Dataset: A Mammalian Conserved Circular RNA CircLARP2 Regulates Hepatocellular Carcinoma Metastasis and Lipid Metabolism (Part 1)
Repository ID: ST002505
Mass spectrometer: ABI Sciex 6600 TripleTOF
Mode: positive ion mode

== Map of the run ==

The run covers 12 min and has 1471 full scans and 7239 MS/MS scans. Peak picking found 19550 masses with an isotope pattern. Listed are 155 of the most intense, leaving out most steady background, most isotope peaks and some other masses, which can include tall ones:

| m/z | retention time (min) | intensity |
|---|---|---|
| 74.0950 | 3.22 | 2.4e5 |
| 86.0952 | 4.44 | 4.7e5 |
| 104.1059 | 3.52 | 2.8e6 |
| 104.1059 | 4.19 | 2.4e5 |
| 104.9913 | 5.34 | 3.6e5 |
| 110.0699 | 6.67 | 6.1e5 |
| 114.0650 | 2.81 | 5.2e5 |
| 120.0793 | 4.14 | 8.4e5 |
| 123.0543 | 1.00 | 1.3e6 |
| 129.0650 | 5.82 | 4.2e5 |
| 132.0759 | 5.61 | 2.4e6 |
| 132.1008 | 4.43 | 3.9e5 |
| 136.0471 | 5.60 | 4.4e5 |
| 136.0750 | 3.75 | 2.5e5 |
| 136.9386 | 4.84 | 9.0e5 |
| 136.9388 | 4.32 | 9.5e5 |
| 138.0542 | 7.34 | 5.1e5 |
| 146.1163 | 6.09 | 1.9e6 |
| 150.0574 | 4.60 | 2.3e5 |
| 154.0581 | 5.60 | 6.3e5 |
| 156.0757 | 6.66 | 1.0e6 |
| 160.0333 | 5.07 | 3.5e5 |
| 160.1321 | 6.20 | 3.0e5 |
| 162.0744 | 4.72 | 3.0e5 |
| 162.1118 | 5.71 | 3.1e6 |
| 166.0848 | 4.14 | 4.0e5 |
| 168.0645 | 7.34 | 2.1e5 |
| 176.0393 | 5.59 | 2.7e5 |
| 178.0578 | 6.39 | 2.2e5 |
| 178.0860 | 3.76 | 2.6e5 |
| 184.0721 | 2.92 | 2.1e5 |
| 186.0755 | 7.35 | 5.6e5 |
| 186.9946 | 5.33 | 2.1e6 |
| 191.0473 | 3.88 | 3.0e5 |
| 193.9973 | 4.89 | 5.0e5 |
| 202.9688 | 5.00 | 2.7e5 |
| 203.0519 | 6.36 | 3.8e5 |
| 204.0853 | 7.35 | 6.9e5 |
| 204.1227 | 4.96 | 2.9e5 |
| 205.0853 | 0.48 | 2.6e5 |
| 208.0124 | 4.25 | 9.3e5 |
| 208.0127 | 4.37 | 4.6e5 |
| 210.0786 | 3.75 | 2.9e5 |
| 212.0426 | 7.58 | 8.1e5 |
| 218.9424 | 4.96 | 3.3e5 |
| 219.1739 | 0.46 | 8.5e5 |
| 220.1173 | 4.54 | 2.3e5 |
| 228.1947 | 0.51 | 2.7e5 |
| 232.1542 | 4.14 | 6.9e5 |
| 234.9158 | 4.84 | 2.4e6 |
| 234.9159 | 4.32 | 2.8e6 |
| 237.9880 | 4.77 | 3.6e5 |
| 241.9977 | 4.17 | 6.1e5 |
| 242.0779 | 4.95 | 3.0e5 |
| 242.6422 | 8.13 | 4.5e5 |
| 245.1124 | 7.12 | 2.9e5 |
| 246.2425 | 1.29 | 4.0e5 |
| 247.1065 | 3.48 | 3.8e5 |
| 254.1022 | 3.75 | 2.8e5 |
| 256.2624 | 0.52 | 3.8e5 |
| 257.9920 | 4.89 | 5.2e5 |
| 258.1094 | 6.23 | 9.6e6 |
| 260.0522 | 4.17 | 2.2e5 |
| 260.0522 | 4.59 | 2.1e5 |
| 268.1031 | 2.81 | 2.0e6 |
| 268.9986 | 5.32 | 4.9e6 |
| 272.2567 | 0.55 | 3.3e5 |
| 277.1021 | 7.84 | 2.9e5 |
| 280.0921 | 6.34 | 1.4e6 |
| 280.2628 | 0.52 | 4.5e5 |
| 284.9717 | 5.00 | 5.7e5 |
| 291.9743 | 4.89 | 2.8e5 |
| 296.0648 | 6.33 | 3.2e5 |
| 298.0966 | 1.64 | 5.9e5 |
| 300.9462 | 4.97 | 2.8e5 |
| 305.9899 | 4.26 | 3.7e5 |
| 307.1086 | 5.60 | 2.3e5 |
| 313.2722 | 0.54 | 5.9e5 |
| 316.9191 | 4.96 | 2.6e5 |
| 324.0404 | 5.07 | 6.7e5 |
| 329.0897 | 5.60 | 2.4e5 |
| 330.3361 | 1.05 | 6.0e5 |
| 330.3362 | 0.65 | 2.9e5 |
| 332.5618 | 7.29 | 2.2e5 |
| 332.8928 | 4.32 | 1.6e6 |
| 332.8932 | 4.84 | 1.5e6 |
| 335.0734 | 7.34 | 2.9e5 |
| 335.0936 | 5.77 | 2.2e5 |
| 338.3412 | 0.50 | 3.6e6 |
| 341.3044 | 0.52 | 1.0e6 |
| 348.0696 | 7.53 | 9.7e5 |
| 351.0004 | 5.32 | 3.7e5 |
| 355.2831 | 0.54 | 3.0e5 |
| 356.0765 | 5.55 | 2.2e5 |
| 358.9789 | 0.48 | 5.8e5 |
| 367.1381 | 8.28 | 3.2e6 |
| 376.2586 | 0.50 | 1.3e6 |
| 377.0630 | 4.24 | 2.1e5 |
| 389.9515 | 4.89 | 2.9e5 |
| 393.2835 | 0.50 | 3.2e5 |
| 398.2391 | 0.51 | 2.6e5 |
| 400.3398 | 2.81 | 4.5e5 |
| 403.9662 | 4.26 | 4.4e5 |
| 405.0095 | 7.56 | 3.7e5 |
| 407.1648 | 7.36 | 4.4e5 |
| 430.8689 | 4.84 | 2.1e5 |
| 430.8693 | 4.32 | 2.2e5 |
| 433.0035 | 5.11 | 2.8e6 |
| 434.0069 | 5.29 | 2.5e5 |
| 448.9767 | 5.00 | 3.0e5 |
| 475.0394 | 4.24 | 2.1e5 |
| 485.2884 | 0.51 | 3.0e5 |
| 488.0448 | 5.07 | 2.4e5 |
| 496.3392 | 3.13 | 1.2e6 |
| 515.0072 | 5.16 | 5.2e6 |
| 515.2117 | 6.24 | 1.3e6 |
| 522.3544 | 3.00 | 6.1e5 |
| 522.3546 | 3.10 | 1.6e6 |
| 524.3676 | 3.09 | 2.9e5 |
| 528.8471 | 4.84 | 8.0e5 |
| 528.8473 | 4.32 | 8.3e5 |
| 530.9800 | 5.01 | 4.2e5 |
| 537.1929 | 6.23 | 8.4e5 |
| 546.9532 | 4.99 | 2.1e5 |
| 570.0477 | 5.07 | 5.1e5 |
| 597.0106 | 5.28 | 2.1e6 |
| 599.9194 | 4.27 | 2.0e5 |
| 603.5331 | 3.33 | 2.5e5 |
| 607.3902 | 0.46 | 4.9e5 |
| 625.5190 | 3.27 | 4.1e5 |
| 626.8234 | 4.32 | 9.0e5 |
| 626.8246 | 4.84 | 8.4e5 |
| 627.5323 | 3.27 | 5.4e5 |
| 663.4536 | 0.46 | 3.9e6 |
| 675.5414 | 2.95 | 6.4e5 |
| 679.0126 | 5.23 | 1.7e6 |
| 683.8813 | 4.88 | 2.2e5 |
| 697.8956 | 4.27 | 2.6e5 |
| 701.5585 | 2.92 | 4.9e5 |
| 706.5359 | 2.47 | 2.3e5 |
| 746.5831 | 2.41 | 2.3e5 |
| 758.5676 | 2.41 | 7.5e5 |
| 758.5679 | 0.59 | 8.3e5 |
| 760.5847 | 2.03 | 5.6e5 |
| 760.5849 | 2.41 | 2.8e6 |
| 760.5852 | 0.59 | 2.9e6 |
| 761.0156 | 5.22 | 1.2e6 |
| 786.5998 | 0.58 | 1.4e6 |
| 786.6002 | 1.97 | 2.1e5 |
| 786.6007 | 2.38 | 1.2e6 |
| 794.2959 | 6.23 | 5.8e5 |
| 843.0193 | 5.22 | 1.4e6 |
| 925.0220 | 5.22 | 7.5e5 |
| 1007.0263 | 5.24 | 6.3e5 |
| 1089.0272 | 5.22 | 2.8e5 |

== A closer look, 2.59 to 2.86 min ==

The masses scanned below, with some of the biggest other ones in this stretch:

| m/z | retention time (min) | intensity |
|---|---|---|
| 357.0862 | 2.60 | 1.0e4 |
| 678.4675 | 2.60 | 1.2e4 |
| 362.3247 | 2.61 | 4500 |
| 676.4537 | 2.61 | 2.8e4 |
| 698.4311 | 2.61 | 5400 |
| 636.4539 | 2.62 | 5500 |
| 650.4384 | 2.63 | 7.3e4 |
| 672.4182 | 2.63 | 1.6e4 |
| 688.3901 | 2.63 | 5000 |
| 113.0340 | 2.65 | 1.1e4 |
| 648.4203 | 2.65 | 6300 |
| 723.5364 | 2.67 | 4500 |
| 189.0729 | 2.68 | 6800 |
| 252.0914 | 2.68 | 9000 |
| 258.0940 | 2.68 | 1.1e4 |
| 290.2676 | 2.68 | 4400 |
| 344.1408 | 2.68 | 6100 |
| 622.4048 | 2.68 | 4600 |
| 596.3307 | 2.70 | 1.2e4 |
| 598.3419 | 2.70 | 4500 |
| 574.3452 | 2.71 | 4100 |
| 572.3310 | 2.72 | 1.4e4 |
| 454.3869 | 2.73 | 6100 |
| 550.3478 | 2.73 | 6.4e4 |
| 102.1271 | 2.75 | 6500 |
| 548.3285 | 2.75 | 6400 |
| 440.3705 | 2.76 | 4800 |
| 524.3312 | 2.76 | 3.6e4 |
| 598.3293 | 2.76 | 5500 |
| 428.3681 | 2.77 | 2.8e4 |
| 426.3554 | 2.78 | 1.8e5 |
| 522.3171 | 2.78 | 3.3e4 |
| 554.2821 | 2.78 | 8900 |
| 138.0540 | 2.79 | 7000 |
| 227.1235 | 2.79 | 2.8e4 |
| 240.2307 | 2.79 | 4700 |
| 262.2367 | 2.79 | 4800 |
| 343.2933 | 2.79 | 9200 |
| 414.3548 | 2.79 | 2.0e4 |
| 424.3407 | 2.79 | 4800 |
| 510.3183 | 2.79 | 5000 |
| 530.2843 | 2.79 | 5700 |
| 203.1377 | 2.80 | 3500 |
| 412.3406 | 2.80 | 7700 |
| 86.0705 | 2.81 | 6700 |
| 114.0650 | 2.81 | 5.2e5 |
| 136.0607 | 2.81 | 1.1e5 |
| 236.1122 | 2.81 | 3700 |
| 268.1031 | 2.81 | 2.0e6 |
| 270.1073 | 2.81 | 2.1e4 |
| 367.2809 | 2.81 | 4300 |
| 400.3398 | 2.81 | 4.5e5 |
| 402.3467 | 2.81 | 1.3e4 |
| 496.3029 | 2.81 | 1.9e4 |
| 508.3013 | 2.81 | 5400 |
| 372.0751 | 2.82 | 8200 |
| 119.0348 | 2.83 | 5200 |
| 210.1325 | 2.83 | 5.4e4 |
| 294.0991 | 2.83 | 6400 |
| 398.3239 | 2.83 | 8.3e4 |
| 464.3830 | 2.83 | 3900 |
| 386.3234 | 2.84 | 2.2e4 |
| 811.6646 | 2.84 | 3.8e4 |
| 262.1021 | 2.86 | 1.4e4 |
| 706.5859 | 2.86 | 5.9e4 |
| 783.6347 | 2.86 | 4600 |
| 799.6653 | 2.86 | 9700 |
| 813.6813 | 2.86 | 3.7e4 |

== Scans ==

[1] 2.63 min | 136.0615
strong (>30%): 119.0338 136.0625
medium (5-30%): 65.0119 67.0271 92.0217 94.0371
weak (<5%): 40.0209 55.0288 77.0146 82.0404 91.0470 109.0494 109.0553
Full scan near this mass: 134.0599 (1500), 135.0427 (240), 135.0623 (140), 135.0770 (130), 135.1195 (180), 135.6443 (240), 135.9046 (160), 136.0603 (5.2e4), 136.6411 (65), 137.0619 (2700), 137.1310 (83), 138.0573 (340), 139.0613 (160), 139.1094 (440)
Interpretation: Level 2: Adenine | C5H5N5 | [M+H]+ | Nc1ncnc2[nH]cnc12.
Fragment ions: m/z 55.0288 C2H3N2+; m/z 77.0146 C4HN2+; m/z 82.0404 C3H4N3+; m/z 109.0494 C4H5N4+; m/z 119.0338 C5H3N4+; m/z 136.0625 C5H6N5+ (precursor)

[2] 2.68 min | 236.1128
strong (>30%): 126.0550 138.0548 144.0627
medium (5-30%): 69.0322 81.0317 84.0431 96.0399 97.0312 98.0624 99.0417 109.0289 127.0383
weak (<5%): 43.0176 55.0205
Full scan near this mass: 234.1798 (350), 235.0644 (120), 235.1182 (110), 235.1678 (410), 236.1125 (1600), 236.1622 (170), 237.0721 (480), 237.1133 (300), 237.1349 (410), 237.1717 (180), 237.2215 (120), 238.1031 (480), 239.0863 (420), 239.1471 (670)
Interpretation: Likely formula C9H17NO6 ([M+H]+, ion C9H18NO6+). (p = 0.91). Likely class: Organooxygen compounds. This scan alone may not settle the call.
Ranked candidates for C9H17NO6 [M+H]+: Methyl 2-acetamido-2-deoxy-glucopyranoside, COC1OC(CO)C(O)C(O)C1NC(C)=O: 0.10; COC1C(O)C(CO)OC(O)C1NC(C)=O: 0.04; not listed: 0.86
Fragment ions: m/z 43.0176 C2H3O+; m/z 69.0322 C4H5O+; m/z 84.0431 C4H6NO+; m/z 109.0289 C6H5O2+; m/z 126.0550 C6H8NO2+; m/z 127.0383 C6H7O3+; m/z 138.0548 C7H8NO2+

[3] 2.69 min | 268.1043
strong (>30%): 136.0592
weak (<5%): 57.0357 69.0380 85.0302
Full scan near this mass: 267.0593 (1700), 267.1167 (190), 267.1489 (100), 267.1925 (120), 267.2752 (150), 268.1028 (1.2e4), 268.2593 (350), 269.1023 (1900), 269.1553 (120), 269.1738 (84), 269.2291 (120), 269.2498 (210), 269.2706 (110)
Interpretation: [M+H]+ of Adenosine (C10H13N5O4); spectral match. Nc1ncnc2c1ncn2C1OC(CO)C(O)C1O

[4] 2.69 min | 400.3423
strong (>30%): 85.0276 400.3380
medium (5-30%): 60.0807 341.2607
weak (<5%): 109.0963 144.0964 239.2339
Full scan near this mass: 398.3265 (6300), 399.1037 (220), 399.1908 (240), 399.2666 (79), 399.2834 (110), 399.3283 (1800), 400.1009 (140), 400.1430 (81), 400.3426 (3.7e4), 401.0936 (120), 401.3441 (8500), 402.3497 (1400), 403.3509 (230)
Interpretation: The ion is C23H46NO4+. (p = 1.00).
Fragment ions: m/z 60.0807 C3H10N+; m/z 85.0276 C4H5O2+; m/z 400.3380 C23H46NO4+ (precursor)

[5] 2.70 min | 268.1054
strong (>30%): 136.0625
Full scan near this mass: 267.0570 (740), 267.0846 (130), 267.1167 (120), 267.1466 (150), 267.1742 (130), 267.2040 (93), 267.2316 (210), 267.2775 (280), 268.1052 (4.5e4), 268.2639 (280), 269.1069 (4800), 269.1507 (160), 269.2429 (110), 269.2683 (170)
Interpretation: [M+H]+, C10H13N5O4, Nc1ncnc2c1ncn2C1OC(CO)C(O)C1O, Adenosine [level 2].
Fragment ions: m/z 136.0625 C5H6N5+ protonated adenine

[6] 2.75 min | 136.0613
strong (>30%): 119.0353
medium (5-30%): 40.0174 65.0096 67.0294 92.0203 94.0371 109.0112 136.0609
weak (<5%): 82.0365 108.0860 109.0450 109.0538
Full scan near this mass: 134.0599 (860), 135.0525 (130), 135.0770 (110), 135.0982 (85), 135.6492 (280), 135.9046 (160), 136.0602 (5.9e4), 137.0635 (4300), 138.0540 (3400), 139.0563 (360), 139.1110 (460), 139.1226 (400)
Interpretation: Elutes with scan 3, whose fragments include this mass, so it may be a piece broken off in the ion source. Without that clue: The ion is C5H6N5+. This scan alone may not settle the call. (p = 0.98).
Fragment ions: m/z 40.0174 C2H2N+; m/z 67.0294 C3H3N2+; m/z 119.0353 C5H3N4+; m/z 136.0609 C5H6N5+ (precursor)

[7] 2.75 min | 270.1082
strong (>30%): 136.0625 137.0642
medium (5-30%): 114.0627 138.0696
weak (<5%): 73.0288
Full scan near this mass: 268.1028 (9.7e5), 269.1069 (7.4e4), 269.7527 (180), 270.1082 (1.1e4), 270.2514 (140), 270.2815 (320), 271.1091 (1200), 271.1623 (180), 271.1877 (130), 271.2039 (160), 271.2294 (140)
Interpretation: [M+H]+ of C10H13N5O4; best candidate, uncertain: Adenosine, Nc1ncnc2c1ncn2C1OC(CO)C(O)C1O. What was isolated is the M+2 isotope of that ion. (p = 0.54)

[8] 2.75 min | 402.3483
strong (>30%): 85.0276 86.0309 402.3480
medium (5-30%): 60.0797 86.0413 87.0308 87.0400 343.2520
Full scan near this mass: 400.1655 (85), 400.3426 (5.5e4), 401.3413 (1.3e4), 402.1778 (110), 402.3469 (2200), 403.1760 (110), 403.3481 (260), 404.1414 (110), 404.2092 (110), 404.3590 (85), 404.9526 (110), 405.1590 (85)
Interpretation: The ion is C23H46NO4+. What was isolated is the M+2 isotope of that ion.

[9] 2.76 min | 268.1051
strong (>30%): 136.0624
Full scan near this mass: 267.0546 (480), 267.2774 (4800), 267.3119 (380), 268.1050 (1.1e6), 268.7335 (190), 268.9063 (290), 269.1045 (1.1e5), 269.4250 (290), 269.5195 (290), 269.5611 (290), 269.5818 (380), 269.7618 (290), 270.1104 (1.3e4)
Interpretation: [M+H]+ of C10H13N5O4, probably Adenosine, Nc1ncnc2c1ncn2C1OC(CO)C(O)C1O. (p = 0.78).
Ranked candidates for C10H13N5O4 [M+H]+: Adenosine, Nc1ncnc2c1ncn2C1OC(CO)C(O)C1O: 0.78; not listed: 0.22
Fragment ions: m/z 136.0624 C5H6N5+ protonated adenine

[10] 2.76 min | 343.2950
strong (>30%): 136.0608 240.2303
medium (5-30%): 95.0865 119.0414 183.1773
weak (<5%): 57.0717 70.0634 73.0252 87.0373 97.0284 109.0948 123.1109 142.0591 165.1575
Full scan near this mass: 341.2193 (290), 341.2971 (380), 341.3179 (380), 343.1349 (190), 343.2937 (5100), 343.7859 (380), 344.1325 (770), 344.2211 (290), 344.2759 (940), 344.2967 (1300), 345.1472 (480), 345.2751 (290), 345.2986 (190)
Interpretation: The ion is C19H39N2O3+. (p = 0.90).
Fragment ions: m/z 95.0865 C7H11+; m/z 240.2303 C15H30NO+

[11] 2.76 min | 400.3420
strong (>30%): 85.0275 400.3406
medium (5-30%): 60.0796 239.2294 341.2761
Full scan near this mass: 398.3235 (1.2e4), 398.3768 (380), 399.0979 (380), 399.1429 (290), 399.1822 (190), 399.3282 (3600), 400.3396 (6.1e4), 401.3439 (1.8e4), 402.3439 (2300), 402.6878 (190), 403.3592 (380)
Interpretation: The ion is C23H46NO4+. (p = 1.00).
Fragment ions: m/z 60.0796 C3H10N+; m/z 85.0275 C4H5O2+; m/z 400.3406 C23H46NO4+ (precursor)

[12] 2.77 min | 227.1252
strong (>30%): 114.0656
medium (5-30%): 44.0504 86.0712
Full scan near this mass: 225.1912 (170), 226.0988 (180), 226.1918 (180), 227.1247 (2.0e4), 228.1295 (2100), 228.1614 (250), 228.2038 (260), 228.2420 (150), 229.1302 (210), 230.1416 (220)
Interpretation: The ion is C8H15N6O2+. (p = 0.96).
Fragment ions: m/z 44.0504 C2H6N+; m/z 86.0712 C3H8N3+; m/z 114.0656 C4H8N3O+

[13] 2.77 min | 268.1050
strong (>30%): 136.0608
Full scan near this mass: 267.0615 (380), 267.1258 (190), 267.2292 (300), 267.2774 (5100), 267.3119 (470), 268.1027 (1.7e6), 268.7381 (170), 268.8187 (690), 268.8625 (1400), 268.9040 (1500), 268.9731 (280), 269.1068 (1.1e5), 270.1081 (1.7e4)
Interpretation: [M+H]+ of C10H13N5O4, probably Adenosine, Nc1ncnc2c1ncn2C1OC(CO)C(O)C1O. This scan alone may not settle the call. (p = 0.73).
Ranked candidates for C10H13N5O4 [M+H]+: Adenosine, Nc1ncnc2c1ncn2C1OC(CO)C(O)C1O: 0.73; not listed: 0.27

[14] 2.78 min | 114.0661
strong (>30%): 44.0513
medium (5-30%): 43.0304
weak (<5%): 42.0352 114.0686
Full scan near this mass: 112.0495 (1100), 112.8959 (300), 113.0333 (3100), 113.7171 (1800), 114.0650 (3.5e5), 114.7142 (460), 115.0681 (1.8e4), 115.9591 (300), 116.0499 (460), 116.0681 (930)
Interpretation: The ion is C4H8N3O+. May be an in-source fragment. Much of the strong signal is not assigned to this ion.

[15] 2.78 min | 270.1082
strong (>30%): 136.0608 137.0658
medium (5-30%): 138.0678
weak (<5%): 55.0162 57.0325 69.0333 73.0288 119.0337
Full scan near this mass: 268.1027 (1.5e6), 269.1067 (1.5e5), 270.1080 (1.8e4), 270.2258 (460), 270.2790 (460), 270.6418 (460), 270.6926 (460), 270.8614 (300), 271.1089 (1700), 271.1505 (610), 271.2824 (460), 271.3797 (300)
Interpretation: Ion formula probably C10H14N5O4+. What was isolated is the M+2 isotope of that ion. (p = 0.55)

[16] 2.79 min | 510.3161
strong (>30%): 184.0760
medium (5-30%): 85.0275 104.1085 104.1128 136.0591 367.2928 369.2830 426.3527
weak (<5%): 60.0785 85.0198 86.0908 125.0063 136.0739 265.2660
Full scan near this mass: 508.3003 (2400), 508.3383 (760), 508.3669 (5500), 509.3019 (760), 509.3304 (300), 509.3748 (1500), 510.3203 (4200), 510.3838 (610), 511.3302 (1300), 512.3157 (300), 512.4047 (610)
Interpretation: Ion formula probably C24H49NO8P+. (p = 0.74). Likely class: Glycerophospholipids.
Fragment ions: m/z 85.0275 C4H5O2+; m/z 136.0591 C4H10NO4+; m/z 184.0760 C12H10NO+

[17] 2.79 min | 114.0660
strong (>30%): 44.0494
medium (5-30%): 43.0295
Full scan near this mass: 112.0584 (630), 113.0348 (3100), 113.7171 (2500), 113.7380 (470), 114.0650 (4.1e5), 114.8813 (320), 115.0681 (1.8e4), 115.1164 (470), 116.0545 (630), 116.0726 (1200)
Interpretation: The ion is C4H8N3O+. May be an in-source fragment. (p = 1.00).
Fragment ions: m/z 44.0494 C2H6N+

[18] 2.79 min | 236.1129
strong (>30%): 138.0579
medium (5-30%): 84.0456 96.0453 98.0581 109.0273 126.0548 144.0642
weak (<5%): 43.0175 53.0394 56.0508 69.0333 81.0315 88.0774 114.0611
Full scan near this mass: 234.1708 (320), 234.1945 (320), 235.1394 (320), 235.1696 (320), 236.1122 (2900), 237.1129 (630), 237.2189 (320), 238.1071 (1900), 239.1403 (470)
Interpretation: Likely formula C9H17NO6 ([M+H]+, ion C9H18NO6+). Much of the strong signal is not assigned to this ion.

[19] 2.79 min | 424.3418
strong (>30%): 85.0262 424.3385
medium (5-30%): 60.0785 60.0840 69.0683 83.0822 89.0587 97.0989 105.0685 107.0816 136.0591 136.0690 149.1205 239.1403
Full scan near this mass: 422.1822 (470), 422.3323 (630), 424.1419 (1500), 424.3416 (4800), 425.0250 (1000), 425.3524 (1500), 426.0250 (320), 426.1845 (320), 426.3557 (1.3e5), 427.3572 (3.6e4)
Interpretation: The ion is C25H46NO4+. This scan alone may not settle the call. Much of the strong signal is not assigned to this ion.

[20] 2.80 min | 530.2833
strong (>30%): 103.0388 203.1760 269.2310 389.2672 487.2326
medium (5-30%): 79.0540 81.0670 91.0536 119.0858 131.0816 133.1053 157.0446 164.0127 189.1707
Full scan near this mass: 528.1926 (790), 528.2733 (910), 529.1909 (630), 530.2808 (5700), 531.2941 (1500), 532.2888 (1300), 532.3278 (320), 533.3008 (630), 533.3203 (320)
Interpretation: Tentatively the lipid PE 19:1 (C24H46NO8P, [M+Na]+). This ion alone may not settle the call. (p = 0.63).
Fragment ions: m/z 79.0540 C6H7+; m/z 91.0536 C7H7+; m/z 103.0388 C4H7O3+; m/z 119.0858 C9H11+; m/z 389.2672 C22H38NaO4+

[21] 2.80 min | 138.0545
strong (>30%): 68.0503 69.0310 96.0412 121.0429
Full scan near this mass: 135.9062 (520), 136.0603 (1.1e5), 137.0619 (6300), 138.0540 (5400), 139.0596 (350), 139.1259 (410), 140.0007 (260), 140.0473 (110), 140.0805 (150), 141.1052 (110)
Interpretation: The ion is C7H8NO2+. May be an in-source fragment. Much of the strong signal is not assigned to this ion.

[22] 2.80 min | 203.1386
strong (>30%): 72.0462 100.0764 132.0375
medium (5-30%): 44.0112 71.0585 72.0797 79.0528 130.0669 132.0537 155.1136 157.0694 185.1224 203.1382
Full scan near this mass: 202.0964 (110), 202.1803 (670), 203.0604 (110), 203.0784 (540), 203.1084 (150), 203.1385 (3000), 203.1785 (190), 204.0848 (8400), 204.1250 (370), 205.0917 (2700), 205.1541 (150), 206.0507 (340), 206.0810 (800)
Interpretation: Small ions: 100.0764 C5H10NO+, 72.0797 C4H10N+. No formula scored well. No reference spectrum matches.

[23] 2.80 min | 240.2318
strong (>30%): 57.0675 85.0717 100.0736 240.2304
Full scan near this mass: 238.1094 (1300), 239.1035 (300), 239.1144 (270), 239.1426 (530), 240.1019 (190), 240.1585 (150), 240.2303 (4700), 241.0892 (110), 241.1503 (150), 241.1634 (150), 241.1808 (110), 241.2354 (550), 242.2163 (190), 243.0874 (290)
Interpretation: Comes out with scan 10, which has this ion among its fragments, so it may be a piece formed before the scan. From this scan alone: Ion formula probably C15H30NO+. May be an in-source fragment.

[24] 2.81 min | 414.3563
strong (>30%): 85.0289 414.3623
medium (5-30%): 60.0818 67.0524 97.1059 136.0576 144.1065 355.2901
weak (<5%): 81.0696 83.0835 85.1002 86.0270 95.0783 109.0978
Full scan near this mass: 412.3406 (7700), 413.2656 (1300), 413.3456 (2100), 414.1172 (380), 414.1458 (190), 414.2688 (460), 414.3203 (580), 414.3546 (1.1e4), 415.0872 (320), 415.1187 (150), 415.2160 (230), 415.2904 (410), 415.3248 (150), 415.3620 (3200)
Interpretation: Candidate ion formulas, none certain: C24H48NO4+ 0.67. If C24H48NO4+: assigned ions: 85.0289 C4H5O2+, 60.0818 C3H10N+. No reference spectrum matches.

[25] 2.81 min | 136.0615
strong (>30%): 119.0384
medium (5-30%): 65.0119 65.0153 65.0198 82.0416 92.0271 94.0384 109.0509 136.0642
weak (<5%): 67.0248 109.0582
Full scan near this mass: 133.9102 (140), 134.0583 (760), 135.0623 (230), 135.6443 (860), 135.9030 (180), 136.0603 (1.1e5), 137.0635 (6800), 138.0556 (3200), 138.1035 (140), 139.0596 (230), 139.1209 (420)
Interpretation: Comes out with scan 3, which has this ion among its fragments, so it may be a piece broken off in the ion source. Going by this scan only: The ion is C5H6N5+. This scan alone may not settle the call.

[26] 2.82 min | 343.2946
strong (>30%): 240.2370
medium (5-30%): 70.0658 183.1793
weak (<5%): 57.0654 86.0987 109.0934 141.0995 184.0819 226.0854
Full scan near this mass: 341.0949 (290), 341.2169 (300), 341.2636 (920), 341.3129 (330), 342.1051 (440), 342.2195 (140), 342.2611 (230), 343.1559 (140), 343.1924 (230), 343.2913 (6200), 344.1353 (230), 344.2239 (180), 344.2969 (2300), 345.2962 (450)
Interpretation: Ion formula probably C19H39N2O3+. Much of the strong signal is not assigned to this ion.

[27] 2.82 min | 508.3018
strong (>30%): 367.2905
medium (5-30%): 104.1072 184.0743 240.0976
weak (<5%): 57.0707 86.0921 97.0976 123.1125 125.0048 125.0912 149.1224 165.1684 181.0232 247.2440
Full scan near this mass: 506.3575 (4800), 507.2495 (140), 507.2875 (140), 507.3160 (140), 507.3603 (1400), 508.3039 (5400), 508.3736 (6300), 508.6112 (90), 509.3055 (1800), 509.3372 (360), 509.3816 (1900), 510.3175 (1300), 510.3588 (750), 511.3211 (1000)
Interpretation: Comes out with scan 20, and the two masses fit one molecule, C24H46NO8P, as [M+Na]+ there and [M+H]+ here. That would make the ion C24H47NO8P+.

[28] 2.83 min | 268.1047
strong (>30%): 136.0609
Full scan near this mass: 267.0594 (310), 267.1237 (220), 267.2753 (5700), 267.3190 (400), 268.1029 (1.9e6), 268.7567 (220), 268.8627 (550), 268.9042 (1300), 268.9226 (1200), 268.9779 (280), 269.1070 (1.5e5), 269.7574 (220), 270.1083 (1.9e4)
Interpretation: [M+H]+ of C10H13N5O4, probably Adenosine, Nc1ncnc2c1ncn2C1OC(CO)C(O)C1O. This scan alone may not settle the call. (p = 0.73).
Ranked candidates for C10H13N5O4 [M+H]+: Adenosine, Nc1ncnc2c1ncn2C1OC(CO)C(O)C1O: 0.73; not listed: 0.27

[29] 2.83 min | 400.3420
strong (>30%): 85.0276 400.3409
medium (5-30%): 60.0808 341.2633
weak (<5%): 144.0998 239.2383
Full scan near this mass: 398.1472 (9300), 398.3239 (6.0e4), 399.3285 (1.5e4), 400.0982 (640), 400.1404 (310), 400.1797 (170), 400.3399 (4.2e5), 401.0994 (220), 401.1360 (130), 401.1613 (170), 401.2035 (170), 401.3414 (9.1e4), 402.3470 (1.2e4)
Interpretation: The ion is C23H46NO4+. (p = 1.00).
Fragment ions: m/z 60.0808 C3H10N+; m/z 85.0276 C4H5O2+; m/z 400.3409 C23H46NO4+ (precursor)

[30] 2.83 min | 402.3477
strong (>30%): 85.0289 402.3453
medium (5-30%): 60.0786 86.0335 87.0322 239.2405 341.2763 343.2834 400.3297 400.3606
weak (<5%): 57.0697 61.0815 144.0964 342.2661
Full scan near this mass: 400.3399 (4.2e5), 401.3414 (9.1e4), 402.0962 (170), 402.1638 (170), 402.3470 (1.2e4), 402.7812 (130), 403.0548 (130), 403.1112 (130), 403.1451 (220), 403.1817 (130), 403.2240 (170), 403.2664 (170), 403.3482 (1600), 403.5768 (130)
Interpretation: The ion is C23H46NO4+. What was isolated is the M+2 isotope of that ion. (p = 0.91)

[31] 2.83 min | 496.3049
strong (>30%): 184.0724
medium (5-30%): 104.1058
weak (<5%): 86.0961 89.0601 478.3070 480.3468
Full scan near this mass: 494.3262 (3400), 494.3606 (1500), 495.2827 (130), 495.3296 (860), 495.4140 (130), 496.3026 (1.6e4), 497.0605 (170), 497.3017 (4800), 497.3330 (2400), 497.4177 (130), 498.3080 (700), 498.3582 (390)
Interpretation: Lipid PC 15:0 (C23H46NO8P, [M+H]+); chains and positions are not fixed. (p = 0.91).
Fragment ions: m/z 104.1058 C5H14NO+; m/z 184.0724 C5H15NO4P+

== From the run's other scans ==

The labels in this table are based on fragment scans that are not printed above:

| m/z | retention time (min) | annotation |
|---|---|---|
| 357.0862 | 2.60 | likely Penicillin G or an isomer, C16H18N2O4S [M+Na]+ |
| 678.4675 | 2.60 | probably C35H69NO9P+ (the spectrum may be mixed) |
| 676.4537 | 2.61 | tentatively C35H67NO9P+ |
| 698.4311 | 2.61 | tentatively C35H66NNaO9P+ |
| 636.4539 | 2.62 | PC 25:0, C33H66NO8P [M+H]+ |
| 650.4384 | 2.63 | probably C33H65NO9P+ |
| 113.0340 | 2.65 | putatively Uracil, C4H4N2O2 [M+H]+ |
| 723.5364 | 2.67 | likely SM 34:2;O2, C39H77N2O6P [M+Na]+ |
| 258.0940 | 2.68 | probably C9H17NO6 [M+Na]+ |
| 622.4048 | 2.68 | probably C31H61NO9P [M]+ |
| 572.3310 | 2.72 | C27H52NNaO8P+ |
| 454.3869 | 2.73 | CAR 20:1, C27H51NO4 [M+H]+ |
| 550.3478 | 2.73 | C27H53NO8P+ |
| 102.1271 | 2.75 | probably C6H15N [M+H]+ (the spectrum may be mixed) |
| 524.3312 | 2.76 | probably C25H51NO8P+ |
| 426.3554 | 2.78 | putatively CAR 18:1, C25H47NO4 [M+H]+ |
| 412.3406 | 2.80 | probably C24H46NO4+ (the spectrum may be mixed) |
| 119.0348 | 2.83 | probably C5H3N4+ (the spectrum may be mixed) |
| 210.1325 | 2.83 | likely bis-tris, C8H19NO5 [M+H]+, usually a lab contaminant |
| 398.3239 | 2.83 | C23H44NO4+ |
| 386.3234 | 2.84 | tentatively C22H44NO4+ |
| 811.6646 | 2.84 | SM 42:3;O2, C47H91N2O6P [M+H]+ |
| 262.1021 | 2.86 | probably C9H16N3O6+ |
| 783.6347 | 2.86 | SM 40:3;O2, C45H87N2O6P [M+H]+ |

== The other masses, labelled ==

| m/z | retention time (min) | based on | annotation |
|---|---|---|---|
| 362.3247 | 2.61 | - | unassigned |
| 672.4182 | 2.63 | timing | probably [M+Na]+ of the molecule that gives 650.4384 (C33H64NO9P) |
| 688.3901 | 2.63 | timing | probably [M+K]+ of the molecule that gives 650.4384 (C33H64NO9P) |
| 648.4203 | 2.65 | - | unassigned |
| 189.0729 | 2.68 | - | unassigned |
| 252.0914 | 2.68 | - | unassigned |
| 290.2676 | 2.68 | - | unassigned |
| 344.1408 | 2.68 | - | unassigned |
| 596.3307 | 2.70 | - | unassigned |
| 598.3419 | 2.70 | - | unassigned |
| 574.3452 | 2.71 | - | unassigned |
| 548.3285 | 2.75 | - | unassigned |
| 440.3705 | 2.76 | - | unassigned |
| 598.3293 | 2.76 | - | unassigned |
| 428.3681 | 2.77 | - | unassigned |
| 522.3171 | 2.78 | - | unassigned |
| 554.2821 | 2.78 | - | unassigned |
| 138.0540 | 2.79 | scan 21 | probably C7H8NO2+ (the spectrum may be mixed) |
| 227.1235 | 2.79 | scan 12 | C8H15N6O2+ |
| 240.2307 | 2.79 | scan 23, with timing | C15H30NO+, probably an in-source fragment of the molecule that gives 343.2933 (C19H39N2O3+) |
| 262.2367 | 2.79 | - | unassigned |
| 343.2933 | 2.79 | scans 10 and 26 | C19H39N2O3+ |
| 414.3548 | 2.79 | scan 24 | unassigned |
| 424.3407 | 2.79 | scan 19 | probably C25H46NO4+ (the spectrum may be mixed) |
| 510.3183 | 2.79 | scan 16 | tentatively C24H49NO8P+ |
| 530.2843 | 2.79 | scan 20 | tentatively PE 19:1, C24H46NO8P [M+Na]+ |
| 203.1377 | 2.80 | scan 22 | unassigned |
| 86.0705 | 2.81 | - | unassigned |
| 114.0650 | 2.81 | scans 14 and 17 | probably C4H8N3O+ (the spectrum may be mixed) |
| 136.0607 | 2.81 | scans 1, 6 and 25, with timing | putatively Adenine, C5H5N5 [M+H]+, though it may just be an in-source fragment of the molecule that gives 268.1031 (putatively Adenosine) |
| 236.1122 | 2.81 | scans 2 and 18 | probably C9H17NO6 [M+H]+ |
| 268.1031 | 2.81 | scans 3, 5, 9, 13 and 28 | putatively Adenosine, C10H13N5O4 [M+H]+ |
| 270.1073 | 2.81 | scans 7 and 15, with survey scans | probably an isotope peak of 268.1031 |
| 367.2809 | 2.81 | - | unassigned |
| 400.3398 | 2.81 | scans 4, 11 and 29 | C23H46NO4+ |
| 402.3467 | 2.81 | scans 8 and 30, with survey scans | probably an isotope peak of 400.3398 |
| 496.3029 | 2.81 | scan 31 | PC 15:0, C23H46NO8P [M+H]+ |
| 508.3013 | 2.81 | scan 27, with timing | probably [M+H]+ of the molecule that gives 530.2843 (tentatively PE 19:1) |
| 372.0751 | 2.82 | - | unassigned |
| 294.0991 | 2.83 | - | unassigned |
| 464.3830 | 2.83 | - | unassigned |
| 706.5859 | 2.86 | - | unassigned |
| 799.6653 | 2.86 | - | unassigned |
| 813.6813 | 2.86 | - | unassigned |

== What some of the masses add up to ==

- At 2.63 min, 3 masses probably come from one molecule, C33H64NO9P: 650.4384 [M+H]+, 672.4182 [M+Na]+ and 688.3901 [M+K]+.
- At 2.79 min, 2 masses probably come from one molecule, tentatively PE 19:1 (C24H46NO8P): 530.2843 [M+Na]+ and 508.3013 [M+H]+.